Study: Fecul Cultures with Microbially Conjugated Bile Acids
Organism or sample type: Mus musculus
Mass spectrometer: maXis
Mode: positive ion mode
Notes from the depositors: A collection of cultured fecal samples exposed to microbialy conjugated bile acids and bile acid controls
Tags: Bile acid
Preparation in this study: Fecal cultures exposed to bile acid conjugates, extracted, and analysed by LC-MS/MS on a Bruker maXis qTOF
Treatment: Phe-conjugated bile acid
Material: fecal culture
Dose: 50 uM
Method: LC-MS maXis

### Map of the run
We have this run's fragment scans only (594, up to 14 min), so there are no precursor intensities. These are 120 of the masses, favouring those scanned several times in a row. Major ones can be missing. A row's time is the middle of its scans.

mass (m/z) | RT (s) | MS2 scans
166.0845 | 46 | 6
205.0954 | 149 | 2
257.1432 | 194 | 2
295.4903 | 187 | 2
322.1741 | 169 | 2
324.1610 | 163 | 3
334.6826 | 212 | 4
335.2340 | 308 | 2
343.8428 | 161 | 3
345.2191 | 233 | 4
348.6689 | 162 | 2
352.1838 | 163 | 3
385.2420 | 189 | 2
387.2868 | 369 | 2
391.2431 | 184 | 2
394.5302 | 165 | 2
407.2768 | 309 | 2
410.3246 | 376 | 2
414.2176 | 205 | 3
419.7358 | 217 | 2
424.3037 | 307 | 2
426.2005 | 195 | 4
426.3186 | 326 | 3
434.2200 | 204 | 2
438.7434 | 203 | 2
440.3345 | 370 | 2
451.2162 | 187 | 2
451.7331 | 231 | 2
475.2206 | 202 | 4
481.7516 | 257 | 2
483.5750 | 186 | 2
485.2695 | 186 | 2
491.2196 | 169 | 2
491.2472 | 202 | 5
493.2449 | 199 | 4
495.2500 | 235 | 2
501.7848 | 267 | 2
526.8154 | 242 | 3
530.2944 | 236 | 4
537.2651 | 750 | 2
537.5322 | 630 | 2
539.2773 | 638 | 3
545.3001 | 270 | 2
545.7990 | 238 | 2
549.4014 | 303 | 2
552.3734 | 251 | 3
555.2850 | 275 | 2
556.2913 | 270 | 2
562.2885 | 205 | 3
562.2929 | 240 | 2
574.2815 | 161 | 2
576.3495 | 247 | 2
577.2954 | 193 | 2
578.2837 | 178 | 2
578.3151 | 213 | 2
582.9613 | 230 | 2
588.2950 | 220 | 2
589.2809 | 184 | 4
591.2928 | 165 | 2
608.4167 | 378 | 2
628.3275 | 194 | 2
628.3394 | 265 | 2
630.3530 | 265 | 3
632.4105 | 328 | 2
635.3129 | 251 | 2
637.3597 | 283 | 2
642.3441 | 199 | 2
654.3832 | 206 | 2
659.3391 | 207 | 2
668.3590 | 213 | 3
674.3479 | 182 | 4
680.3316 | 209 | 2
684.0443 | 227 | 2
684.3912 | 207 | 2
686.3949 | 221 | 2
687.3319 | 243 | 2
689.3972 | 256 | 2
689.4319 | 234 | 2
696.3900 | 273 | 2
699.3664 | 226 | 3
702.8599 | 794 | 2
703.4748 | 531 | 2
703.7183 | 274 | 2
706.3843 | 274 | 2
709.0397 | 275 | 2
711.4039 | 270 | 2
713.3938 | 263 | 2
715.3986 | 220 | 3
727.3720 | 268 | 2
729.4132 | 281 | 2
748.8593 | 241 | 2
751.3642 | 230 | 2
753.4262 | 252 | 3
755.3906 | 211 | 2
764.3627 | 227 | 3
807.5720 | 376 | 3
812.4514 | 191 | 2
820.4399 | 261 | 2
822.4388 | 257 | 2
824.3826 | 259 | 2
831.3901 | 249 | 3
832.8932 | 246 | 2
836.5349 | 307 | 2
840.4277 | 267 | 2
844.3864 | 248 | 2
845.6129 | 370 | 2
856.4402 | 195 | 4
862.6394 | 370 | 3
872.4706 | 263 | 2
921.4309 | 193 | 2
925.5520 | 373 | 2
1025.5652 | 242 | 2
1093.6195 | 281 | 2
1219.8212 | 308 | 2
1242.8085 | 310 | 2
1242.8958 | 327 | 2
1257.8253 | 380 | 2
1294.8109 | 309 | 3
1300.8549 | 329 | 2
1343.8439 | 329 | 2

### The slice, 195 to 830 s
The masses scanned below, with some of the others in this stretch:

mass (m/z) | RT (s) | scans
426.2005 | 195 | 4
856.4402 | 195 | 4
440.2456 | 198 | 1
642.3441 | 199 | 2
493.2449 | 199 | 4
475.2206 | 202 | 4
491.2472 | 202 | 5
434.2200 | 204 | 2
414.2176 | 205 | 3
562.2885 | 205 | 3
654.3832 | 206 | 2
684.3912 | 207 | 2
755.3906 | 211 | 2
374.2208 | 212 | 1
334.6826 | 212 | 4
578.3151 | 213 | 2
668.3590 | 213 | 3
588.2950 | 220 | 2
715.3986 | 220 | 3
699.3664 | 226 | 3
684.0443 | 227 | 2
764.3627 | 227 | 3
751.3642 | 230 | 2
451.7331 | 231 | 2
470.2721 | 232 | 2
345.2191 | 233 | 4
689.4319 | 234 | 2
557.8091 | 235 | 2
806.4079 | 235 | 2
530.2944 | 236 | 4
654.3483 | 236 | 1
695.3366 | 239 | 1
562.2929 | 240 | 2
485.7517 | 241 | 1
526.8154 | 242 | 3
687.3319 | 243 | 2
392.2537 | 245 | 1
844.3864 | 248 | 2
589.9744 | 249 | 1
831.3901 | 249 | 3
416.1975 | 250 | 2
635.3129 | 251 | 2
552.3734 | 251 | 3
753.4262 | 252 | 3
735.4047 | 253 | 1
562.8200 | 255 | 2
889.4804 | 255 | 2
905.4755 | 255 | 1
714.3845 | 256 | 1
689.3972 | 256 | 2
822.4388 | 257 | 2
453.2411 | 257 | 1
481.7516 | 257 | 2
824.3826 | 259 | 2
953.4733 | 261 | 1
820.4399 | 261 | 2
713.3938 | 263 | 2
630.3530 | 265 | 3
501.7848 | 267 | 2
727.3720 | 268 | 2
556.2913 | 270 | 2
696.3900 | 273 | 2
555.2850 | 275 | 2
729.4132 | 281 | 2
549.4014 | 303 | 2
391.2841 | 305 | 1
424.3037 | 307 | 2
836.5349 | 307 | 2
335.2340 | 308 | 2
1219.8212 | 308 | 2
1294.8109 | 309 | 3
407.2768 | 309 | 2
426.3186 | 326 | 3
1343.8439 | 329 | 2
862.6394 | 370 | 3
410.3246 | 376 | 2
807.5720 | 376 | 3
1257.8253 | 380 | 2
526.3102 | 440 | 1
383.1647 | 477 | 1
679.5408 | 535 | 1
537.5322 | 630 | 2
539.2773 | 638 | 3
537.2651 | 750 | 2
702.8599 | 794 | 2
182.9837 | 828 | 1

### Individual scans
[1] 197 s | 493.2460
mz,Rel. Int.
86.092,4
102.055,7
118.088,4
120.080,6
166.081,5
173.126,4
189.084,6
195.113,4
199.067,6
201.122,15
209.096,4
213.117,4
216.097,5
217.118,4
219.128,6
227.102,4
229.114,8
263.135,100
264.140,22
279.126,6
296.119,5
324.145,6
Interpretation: Small ions: 120.080 C8H10N+, 102.055 C4H8NO2+.

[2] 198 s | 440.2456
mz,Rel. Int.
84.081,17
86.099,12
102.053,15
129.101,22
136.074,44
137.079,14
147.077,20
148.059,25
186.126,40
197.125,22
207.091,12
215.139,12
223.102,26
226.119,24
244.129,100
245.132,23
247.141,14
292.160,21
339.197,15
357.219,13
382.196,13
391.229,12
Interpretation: Small ions: 102.053 C4H8NO2+, 84.081 C5H10N+.

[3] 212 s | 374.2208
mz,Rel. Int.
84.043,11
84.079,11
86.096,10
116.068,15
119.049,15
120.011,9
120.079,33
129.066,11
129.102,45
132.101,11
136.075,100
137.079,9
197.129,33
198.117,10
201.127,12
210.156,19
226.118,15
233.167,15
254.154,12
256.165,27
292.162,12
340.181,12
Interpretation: Small ions: 116.068 C5H10NO2+, 86.096 C5H12N+, 84.079 C5H10N+.

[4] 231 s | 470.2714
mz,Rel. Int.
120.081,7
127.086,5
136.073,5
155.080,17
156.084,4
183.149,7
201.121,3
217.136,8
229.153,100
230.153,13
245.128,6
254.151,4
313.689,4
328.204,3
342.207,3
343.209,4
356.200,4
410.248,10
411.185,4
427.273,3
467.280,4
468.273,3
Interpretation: Neutral losses: C2H4O2 to 410.248. Small ions: 120.081 C8H10N+.

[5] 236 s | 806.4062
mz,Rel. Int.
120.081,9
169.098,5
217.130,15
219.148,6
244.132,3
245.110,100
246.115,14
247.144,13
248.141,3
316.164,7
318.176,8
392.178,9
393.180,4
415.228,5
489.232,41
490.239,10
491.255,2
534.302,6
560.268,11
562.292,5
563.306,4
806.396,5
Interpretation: [M+H]+ of C41H55N7O10; a weak lead is CC(NC(=O)C(NC(=O)C(N)Cc1ccccc1)C(C)C)C(=O)N1CCCC1C(=O)NC(Cc1ccccc1)C(=O)N1CCCC1C(=O)NC(CCC(=O)O)C(=O)O or something close to it. Estimated probability 0.59.
Peaks: 806.396: C41H56N7O10+ (precursor); 219.148: C13H19N2O+; 120.081: C8H10N+

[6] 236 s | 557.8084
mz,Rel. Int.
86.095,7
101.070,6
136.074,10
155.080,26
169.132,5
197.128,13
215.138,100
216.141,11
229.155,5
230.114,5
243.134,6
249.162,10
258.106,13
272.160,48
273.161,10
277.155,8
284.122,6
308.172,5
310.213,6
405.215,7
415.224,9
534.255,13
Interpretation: Small ions: 101.070 C4H9N2O+, 86.095 C5H12N+.

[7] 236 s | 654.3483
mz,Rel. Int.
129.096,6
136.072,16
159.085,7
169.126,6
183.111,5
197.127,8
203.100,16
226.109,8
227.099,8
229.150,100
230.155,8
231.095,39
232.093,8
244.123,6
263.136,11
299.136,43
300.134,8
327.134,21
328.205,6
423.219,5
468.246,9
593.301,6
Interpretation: Ion C34H48N5O8+, likely [M+H]+ of C34H47N5O8; structure open. A better scan would help confirm this. Estimated probability 0.91.
Peaks: 423.219: C20H31N4O6+; 327.134: C23H19O2+; 299.136: C17H19N2O3+; 263.136: C14H19N2O3+; 244.123: C5H18N5O6+; 231.095: C9H15N2O5+; 203.100: C8H15N2O4+; 197.127: C10H17N2O2+; 183.111: C9H15N2O2+; 159.085: C5H11N4O2+

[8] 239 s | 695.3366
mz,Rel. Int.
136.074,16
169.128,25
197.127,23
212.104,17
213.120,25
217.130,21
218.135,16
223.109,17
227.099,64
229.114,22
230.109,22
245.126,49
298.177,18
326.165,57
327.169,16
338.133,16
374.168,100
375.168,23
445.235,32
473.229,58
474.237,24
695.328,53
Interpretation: Ion C35H47N6O9+, likely [M+H]+ of C35H46N6O9; structure open. A better scan would help confirm this. Estimated probability 0.88.
Chance of each structure for C35H46N6O9 [M+H]+: CC(C)C(NC(=O)C(CCC(=O)O)NC(=O)C1CCCN1C(=O)C(N)Cc1ccccc1)C(=O)NC(Cc1ccccc1)C(=O)NCC(=O)O (in silico) 0.18; not listed 0.82
Peaks: 695.328: C35H47N6O9+ (precursor); 298.177: C19H24NO2+; 245.126: C14H17N2O2+; 223.109: C16H15O+; 212.104: C14H14NO+; 197.127: C10H17N2O2+; 136.074: C8H10NO+

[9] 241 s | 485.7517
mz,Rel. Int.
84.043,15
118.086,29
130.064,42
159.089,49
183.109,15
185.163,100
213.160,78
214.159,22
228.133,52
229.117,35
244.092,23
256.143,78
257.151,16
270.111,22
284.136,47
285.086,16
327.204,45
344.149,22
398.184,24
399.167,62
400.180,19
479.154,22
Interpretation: Small ions: 130.064 C9H8N+, 118.086 C5H12NO2+.

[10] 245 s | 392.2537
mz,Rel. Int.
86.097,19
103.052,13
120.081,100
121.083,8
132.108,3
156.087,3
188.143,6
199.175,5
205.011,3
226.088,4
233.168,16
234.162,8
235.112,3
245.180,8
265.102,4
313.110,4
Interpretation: [M+H]+ of C21H33N3O4; a weak lead is Phe-Leu-Ile, CCC(C)C(NC(=O)C(CC(C)C)NC(=O)C(N)Cc1ccccc1)C(=O)O or something close to it. Estimated probability 0.52.
Peaks: 188.143: C13H18N+; 120.081: C8H10N+; 103.052: C8H7+; 86.097: C5H12N+

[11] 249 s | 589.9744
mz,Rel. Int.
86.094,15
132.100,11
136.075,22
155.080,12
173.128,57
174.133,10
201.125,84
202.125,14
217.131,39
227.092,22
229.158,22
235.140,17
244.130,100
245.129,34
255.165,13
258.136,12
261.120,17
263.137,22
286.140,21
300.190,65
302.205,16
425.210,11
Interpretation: Small ions: 86.094 C5H12N+.

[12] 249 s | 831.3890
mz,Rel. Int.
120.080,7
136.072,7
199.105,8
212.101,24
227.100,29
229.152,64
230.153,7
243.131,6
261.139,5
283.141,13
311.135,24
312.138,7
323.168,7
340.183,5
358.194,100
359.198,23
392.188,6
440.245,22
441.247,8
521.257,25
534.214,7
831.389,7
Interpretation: Best ion formula, uncertain: C43H55N6O11+. Estimated probability 0.56.
Peaks: 831.389: C43H55N6O11+ (precursor); 358.194: C16H28N3O6+; 340.183: C16H26N3O5+; 283.141: C17H19N2O2+; 229.152: C11H21N2O3+; 227.100: C10H15N2O4+; 212.101: C9H14N3O3+; 199.105: C9H15N2O3+; 120.080: C8H10N+

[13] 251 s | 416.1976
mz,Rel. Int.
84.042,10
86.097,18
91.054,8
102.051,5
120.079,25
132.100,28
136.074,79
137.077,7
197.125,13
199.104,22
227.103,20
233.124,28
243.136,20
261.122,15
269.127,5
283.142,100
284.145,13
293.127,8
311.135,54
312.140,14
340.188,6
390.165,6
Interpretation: Small ions: 91.054 C7H7+, 86.097 C5H12N+.

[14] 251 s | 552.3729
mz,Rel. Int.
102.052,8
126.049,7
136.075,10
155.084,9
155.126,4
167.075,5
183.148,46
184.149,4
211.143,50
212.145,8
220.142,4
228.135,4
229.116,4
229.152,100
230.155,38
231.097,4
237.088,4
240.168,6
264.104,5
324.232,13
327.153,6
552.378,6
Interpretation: Ion C28H50N5O6+, likely [M+H]+ of C28H49N5O6; structure open. Estimated probability 0.85.
Chance of each structure for C28H49N5O6 [M+H]+: CC(C)CC(N)C(=O)N1CCCC1C(=O)NC(CC(C)C)C(=O)N1CCCC1C(=O)NC(CC(C)C)C(=O)O 0.11; CCC(C)C(N)C(=O)N1CCCC1C(=O)NC(C(=O)N1CCCC1C(=O)NC(C(=O)O)C(C)CC)C(C)CC (in silico) 0.04; not listed 0.85
Peaks: 327.153: C15H23N2O6+; 240.168: C12H22N3O2+; 229.152: C11H21N2O3+; 229.116: C10H17N2O4+; 220.142: C12H18N3O+; 211.143: C11H19N2O2+; 183.148: C10H19N2O+; 155.084: C12H11+; 136.075: C8H10NO+

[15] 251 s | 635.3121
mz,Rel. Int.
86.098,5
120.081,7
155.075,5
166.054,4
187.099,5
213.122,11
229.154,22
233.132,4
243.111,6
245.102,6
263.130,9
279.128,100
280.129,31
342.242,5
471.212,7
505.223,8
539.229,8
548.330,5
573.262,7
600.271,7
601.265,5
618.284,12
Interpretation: Neutral losses: NH3 to 618.284. Small ions: 120.081 C8H10N+. Formula candidates: C27H47N4O13+, score 0.14.

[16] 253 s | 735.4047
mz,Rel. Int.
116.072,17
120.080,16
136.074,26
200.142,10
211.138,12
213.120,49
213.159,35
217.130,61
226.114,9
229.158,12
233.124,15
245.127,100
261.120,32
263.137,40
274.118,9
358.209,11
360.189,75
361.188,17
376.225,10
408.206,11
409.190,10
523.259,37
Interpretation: [M+H]+ of C39H54N6O8; a weak lead is CC(C)CC(N)C(=O)NC(C(=O)NC(Cc1ccc(O)cc1)C(=O)N1CCCC1C(=O)NC(Cc1ccccc1)C(=O)N1CCCC1C(=O)O)C(C)C or something close to it. Estimated probability 0.52.
Chance of each structure for C39H54N6O8 [M+H]+: CC(C)CC(N)C(=O)NC(C(=O)NC(Cc1ccc(O)cc1)C(=O)N1CCCC1C(=O)NC(Cc1ccccc1)C(=O)N1CCCC1C(=O)O)C(C)C 0.38; CCC(C)C(NC(=O)C(N)C(C)C)C(=O)NC(Cc1ccc(O)cc1)C(=O)N1CCCC1C(=O)NC(Cc1ccccc1)C(=O)N1CCCC1C(=O)O (in silico) 0.03; not listed 0.59
Peaks: 376.225: C25H30NO2+; 361.188: C23H25N2O2+; 360.189: C19H26N3O4+; 358.209: C20H28N3O3+; 263.137: C14H19N2O3+; 245.127: C14H17N2O2+; 229.158: C16H21O+; 213.159: C11H21N2O2+; 211.138: C6H19N4O4+; 200.142: C14H18N+; 136.074: C8H10NO+; 120.080: C8H10N+

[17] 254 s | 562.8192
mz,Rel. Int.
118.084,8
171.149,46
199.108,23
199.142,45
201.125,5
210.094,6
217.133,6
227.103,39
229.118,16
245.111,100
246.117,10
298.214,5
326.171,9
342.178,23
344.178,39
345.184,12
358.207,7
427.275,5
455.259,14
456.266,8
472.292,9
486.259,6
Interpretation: Small ions: 171.149 C9H19N2O+, 118.084 C5H12NO2+.

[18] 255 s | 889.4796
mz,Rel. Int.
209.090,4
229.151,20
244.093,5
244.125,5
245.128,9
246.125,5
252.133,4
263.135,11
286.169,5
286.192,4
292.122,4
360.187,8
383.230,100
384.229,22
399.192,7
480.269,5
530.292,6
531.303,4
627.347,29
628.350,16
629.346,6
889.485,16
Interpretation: [M+H]+ of C46H64N8O10; a weak lead is CCC(C)C(NC(=O)C1CCCN1C(=O)CNC(=O)C1CCCN1C(=O)C(Cc1ccccc1)NC(=O)C1CCCN1C(=O)C(Cc1ccc(O)cc1)NC(=O)C(N)C(C)C)C(=O)O or something close to it. Estimated probability 0.51.
Chance of each structure for C46H64N8O10 [M+H]+: CCC(C)C(NC(=O)C1CCCN1C(=O)CNC(=O)C1CCCN1C(=O)C(Cc1ccccc1)NC(=O)C1CCCN1C(=O)C(Cc1ccc(O)cc1)NC(=O)C(N)C(C)C)C(=O)O 0.38; not listed 0.62
Peaks: 286.169: C8H24N5O6+; 246.125: C18H16N+

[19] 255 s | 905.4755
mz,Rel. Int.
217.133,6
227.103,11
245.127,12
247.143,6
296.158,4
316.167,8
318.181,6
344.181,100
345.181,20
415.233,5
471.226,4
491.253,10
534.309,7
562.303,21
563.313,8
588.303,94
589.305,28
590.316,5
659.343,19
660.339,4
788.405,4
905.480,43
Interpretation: [M+H]+ of C46H64N8O11; a weak lead is CC(NC(=O)C(NC(=O)C(N)Cc1ccccc1)C(C)C)C(=O)N1CCCC1C(=O)NC(Cc1ccccc1)C(=O)N1CCCC1C(=O)NC(CCC(=O)O)C(=O)NC(C(=O)O)C(C)C or something close to it. Estimated probability 0.64.
Peaks: 247.143: C14H19N2O2+; 245.127: C14H17N2O2+; 217.133: C13H17N2O+

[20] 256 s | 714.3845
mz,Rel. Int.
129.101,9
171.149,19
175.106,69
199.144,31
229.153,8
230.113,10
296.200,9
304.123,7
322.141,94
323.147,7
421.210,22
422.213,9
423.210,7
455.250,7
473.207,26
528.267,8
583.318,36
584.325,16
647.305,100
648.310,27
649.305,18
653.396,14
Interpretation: Small ions: 171.149 C9H19N2O+.

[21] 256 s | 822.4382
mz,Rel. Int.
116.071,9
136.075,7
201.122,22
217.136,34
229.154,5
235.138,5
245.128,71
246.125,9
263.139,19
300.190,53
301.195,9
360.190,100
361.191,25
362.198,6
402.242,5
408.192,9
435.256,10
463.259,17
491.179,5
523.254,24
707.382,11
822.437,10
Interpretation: Ion C42H60N7O10+, likely [M+H]+ of C42H59N7O10; structure open. Estimated probability 0.87.
Chance of each structure for C42H59N7O10 [M+H]+: CC(C)CC(NC(=O)C(N)CO)C(=O)NC(C(=O)NC(Cc1ccc(O)cc1)C(=O)N1CCCC1C(=O)NC(Cc1ccccc1)C(=O)N1CCCC1C(=O)O)C(C)C (in silico) 0.11; CCC(C)C(NC(=O)C(N)CO)C(=O)NC(C(=O)NC(Cc1ccc(O)cc1)C(=O)N1CCCC1C(=O)NC(Cc1ccccc1)C(=O)N1CCCC1C(=O)O)C(C)C (in silico) 0.04; not listed 0.85
Peaks: 822.437: C42H60N7O10+ (precursor); 491.179: C27H27N2O7+; 246.125: C18H16N+; 245.128: C14H17N2O2+; 235.138: C8H19N4O4+; 229.154: C11H21N2O3+; 201.122: C9H17N2O3+; 136.075: C8H10NO+

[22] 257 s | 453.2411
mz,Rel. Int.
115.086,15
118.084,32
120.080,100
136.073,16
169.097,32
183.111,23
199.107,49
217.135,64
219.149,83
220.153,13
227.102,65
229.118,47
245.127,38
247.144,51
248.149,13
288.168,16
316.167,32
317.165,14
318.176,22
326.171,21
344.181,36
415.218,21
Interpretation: Small ions: 120.080 C8H10N+, 115.086 C5H11N2O+.

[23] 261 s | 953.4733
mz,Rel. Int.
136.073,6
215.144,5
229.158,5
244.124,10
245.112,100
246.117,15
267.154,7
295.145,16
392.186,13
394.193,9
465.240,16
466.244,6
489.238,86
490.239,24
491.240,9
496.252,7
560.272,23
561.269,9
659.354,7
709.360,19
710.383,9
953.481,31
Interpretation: Best ion formula, uncertain: C50H65N8O11+. Estimated probability 0.66.
Chance of each structure for C50H64N8O11 [M+H]+: CC(NC(=O)C(NC(=O)C(Cc1ccccc1)NC(=O)C(N)Cc1ccccc1)C(C)C)C(=O)N1CCCC1C(=O)NC(Cc1ccccc1)C(=O)N1CCCC1C(=O)NC(CCC(=O)O)C(=O)O (in silico) 0.12; not listed 0.88
Peaks: 244.124: C5H18N5O6+; 229.158: C16H21O+

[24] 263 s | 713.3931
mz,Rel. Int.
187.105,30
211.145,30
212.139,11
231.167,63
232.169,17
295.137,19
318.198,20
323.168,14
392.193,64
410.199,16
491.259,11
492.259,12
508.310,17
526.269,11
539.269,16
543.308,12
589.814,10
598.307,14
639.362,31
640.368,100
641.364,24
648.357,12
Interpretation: No confident match or formula.

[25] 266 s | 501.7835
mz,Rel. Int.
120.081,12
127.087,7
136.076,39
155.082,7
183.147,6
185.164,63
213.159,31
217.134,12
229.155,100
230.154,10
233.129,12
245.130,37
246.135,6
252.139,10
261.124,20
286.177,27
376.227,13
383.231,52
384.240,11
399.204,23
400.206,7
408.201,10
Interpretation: Small ions: 136.076 C8H10NO+, 120.081 C8H10N+.

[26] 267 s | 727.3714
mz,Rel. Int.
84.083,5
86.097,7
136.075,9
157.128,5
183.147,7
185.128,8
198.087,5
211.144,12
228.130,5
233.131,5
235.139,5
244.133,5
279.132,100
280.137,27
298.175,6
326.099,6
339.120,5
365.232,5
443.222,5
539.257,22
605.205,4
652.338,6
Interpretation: Unknown.

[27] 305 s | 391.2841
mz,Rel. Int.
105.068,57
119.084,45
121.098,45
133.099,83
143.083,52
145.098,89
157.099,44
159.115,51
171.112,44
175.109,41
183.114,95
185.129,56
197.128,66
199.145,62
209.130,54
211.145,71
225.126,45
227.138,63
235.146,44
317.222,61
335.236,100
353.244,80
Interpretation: Composition C24H39O4+; not identified further. A better scan would help confirm this. Estimated probability 0.95.
Peaks: 211.145: C16H19+; 209.130: C16H17+; 199.145: C15H19+; 183.114: C14H15+; 175.109: C12H15O+; 159.115: C12H15+; 157.099: C12H13+; 145.098: C11H13+; 143.083: C11H11+; 133.099: C10H13+; 119.084: C9H11+; 105.068: C8H9+

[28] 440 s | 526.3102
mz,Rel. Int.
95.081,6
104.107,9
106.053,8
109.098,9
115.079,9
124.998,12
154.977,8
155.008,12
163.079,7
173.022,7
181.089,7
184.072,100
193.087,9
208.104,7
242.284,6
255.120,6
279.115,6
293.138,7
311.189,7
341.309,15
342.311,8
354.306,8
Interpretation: Tentatively the lipid PC 16:0;O (C24H48NO9P, [M+H]+). Estimated probability 0.56.
Peaks: 255.120: C13H19O5+; 242.284: C16H36N+; 155.008: C3H8O5P+; 124.998: C2H6O4P+; 104.107: C5H14NO+

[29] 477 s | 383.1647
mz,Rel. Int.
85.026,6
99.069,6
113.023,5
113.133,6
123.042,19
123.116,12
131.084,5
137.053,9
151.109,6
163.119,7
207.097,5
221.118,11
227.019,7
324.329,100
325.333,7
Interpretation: Small ions: 123.116 C9H15+, 113.133 C8H17+, 113.023 C5H5O3+.

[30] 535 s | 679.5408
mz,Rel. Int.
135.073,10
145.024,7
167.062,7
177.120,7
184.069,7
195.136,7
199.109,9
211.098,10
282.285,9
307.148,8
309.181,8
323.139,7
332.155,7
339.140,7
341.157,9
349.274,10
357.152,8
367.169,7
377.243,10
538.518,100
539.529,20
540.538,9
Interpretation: Neutral losses: C2H8NO4P to 538.518.

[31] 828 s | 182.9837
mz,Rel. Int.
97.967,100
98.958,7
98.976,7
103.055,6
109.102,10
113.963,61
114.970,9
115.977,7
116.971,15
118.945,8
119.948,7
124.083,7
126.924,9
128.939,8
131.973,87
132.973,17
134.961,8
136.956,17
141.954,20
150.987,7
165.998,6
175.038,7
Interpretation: Likely inorganic or metal-containing ion. Estimated probability 0.80.

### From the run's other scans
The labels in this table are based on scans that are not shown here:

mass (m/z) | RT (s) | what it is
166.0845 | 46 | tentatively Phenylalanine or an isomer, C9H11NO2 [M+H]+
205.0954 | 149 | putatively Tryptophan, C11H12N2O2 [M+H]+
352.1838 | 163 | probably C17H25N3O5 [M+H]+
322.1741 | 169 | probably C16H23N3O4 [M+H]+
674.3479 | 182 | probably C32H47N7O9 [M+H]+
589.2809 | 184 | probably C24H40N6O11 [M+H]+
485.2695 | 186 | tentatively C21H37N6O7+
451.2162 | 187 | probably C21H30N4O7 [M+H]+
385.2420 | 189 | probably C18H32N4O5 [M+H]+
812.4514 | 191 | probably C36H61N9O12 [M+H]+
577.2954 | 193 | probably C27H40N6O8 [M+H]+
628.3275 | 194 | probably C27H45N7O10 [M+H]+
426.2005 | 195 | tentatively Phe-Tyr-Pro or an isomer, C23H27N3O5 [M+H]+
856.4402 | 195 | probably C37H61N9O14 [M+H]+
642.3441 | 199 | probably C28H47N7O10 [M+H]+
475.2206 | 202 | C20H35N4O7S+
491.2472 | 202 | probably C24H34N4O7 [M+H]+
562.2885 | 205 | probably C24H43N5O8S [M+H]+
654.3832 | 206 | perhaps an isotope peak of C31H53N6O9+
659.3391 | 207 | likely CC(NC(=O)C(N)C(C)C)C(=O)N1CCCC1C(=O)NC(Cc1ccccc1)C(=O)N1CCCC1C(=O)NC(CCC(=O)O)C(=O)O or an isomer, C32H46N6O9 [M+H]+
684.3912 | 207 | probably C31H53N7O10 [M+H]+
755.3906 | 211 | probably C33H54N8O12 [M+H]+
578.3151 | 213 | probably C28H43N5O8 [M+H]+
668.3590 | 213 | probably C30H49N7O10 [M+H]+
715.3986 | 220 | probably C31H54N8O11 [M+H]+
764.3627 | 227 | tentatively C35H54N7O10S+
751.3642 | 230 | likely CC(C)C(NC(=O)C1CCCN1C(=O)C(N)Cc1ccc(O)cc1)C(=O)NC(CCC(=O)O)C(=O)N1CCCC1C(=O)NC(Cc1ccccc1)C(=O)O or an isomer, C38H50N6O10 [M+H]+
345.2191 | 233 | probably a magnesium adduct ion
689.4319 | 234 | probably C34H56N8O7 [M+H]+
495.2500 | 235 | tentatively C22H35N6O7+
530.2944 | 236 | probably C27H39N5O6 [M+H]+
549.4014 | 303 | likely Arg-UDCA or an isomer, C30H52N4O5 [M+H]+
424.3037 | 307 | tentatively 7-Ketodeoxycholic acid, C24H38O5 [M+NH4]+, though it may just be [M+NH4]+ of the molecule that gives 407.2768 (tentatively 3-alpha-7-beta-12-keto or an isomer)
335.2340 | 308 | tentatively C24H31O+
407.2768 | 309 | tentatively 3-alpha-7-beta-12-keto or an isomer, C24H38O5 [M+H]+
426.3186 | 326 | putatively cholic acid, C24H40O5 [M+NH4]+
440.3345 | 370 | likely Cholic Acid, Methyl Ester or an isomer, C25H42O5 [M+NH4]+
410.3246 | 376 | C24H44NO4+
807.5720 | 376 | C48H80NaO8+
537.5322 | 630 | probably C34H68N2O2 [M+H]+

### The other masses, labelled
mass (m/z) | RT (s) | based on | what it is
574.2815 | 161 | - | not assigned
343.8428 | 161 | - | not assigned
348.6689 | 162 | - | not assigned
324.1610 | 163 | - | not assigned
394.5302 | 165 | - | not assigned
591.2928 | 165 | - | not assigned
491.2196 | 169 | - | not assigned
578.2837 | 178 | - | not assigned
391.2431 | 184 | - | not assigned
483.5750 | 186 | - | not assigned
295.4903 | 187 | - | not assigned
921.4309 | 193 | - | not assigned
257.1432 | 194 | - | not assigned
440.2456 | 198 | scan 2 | not assigned
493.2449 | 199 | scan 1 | not assigned
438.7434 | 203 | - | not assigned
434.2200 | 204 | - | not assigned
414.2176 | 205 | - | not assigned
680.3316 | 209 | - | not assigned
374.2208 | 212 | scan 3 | not assigned
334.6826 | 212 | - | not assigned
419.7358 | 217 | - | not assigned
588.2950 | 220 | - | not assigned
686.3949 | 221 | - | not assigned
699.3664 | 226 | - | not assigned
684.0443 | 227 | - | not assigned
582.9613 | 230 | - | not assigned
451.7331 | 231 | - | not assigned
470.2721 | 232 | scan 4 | not assigned
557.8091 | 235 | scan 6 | not assigned
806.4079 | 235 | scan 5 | tentatively CC(NC(=O)C(NC(=O)C(N)Cc1ccccc1)C(C)C)C(=O)N1CCCC1C(=O)NC(Cc1ccccc1)C(=O)N1CCCC1C(=O)NC(CCC(=O)O)C(=O)O or an isomer, C41H55N7O10 [M+H]+
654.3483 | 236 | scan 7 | probably C34H47N5O8 [M+H]+
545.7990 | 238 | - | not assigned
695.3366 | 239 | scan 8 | probably C35H46N6O9 [M+H]+
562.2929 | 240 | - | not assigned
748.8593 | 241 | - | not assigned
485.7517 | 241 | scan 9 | not assigned
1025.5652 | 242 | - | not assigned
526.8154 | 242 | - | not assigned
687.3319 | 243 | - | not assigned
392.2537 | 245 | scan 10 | tentatively Phe-Leu-Ile or an isomer, C21H33N3O4 [M+H]+
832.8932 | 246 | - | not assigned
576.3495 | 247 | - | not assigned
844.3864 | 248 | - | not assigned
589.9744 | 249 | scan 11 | not assigned
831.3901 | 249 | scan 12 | tentatively C43H55N6O11+
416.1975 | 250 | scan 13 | not assigned
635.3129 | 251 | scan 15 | not assigned
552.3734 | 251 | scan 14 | probably C28H49N5O6 [M+H]+
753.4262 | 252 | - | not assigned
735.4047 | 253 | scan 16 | tentatively CC(C)CC(N)C(=O)NC(C(=O)NC(Cc1ccc(O)cc1)C(=O)N1CCCC1C(=O)NC(Cc1ccccc1)C(=O)N1CCCC1C(=O)O)C(C)C or an isomer, C39H54N6O8 [M+H]+
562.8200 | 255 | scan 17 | not assigned
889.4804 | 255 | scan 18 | tentatively CCC(C)C(NC(=O)C1CCCN1C(=O)CNC(=O)C1CCCN1C(=O)C(Cc1ccccc1)NC(=O)C1CCCN1C(=O)C(Cc1ccc(O)cc1)NC(=O)C(N)C(C)C)C(=O)O or an isomer, C46H64N8O10 [M+H]+
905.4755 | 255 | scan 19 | tentatively CC(NC(=O)C(NC(=O)C(N)Cc1ccccc1)C(C)C)C(=O)N1CCCC1C(=O)NC(Cc1ccccc1)C(=O)N1CCCC1C(=O)NC(CCC(=O)O)C(=O)NC(C(=O)O)C(C)C or an isomer, C46H64N8O11 [M+H]+
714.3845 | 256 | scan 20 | not assigned
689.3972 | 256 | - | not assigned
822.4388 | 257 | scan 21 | probably C42H59N7O10 [M+H]+
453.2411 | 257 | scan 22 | not assigned
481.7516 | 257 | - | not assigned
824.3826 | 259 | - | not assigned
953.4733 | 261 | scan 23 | tentatively C50H65N8O11+
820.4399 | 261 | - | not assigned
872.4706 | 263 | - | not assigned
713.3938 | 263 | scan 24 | not assigned
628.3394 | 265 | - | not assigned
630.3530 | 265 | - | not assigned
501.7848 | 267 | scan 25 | not assigned
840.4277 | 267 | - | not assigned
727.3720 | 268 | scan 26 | not assigned
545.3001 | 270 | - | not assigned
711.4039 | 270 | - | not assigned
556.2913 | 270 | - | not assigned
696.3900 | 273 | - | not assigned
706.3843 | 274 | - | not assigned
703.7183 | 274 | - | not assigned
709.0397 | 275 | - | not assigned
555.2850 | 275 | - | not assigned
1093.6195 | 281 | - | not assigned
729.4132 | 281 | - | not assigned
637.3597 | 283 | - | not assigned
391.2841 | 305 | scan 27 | probably C24H39O4+
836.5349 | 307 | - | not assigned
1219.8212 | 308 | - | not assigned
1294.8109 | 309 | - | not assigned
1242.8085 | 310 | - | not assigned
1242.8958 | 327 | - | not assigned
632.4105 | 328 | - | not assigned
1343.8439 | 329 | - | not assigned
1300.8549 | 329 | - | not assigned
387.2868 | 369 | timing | probably [M+H-2H2O]+ of the molecule that gives 440.3345 (likely Cholic Acid, Methyl Ester or an isomer)
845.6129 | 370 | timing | probably [2M+H]+ of the molecule that gives 440.3345 (likely Cholic Acid, Methyl Ester or an isomer)
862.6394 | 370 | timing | probably [2M+NH4]+ of the molecule that gives 440.3345 (likely Cholic Acid, Methyl Ester or an isomer)
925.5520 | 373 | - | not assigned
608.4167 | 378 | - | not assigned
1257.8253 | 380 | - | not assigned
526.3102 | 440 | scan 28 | tentatively PC 16:0;O, C24H48NO9P [M+H]+
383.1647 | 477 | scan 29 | not assigned
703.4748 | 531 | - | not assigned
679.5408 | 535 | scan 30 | not assigned
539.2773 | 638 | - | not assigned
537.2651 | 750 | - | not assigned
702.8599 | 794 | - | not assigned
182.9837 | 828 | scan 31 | probably an inorganic or metal-containing ion

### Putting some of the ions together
- At 370 s, 4 masses probably come from one molecule, likely Cholic Acid, Methyl Ester or an isomer (C25H42O5): 440.3345 [M+NH4]+, 387.2868 [M+H-2H2O]+, 845.6129 [2M+H]+ and 862.6394 [2M+NH4]+.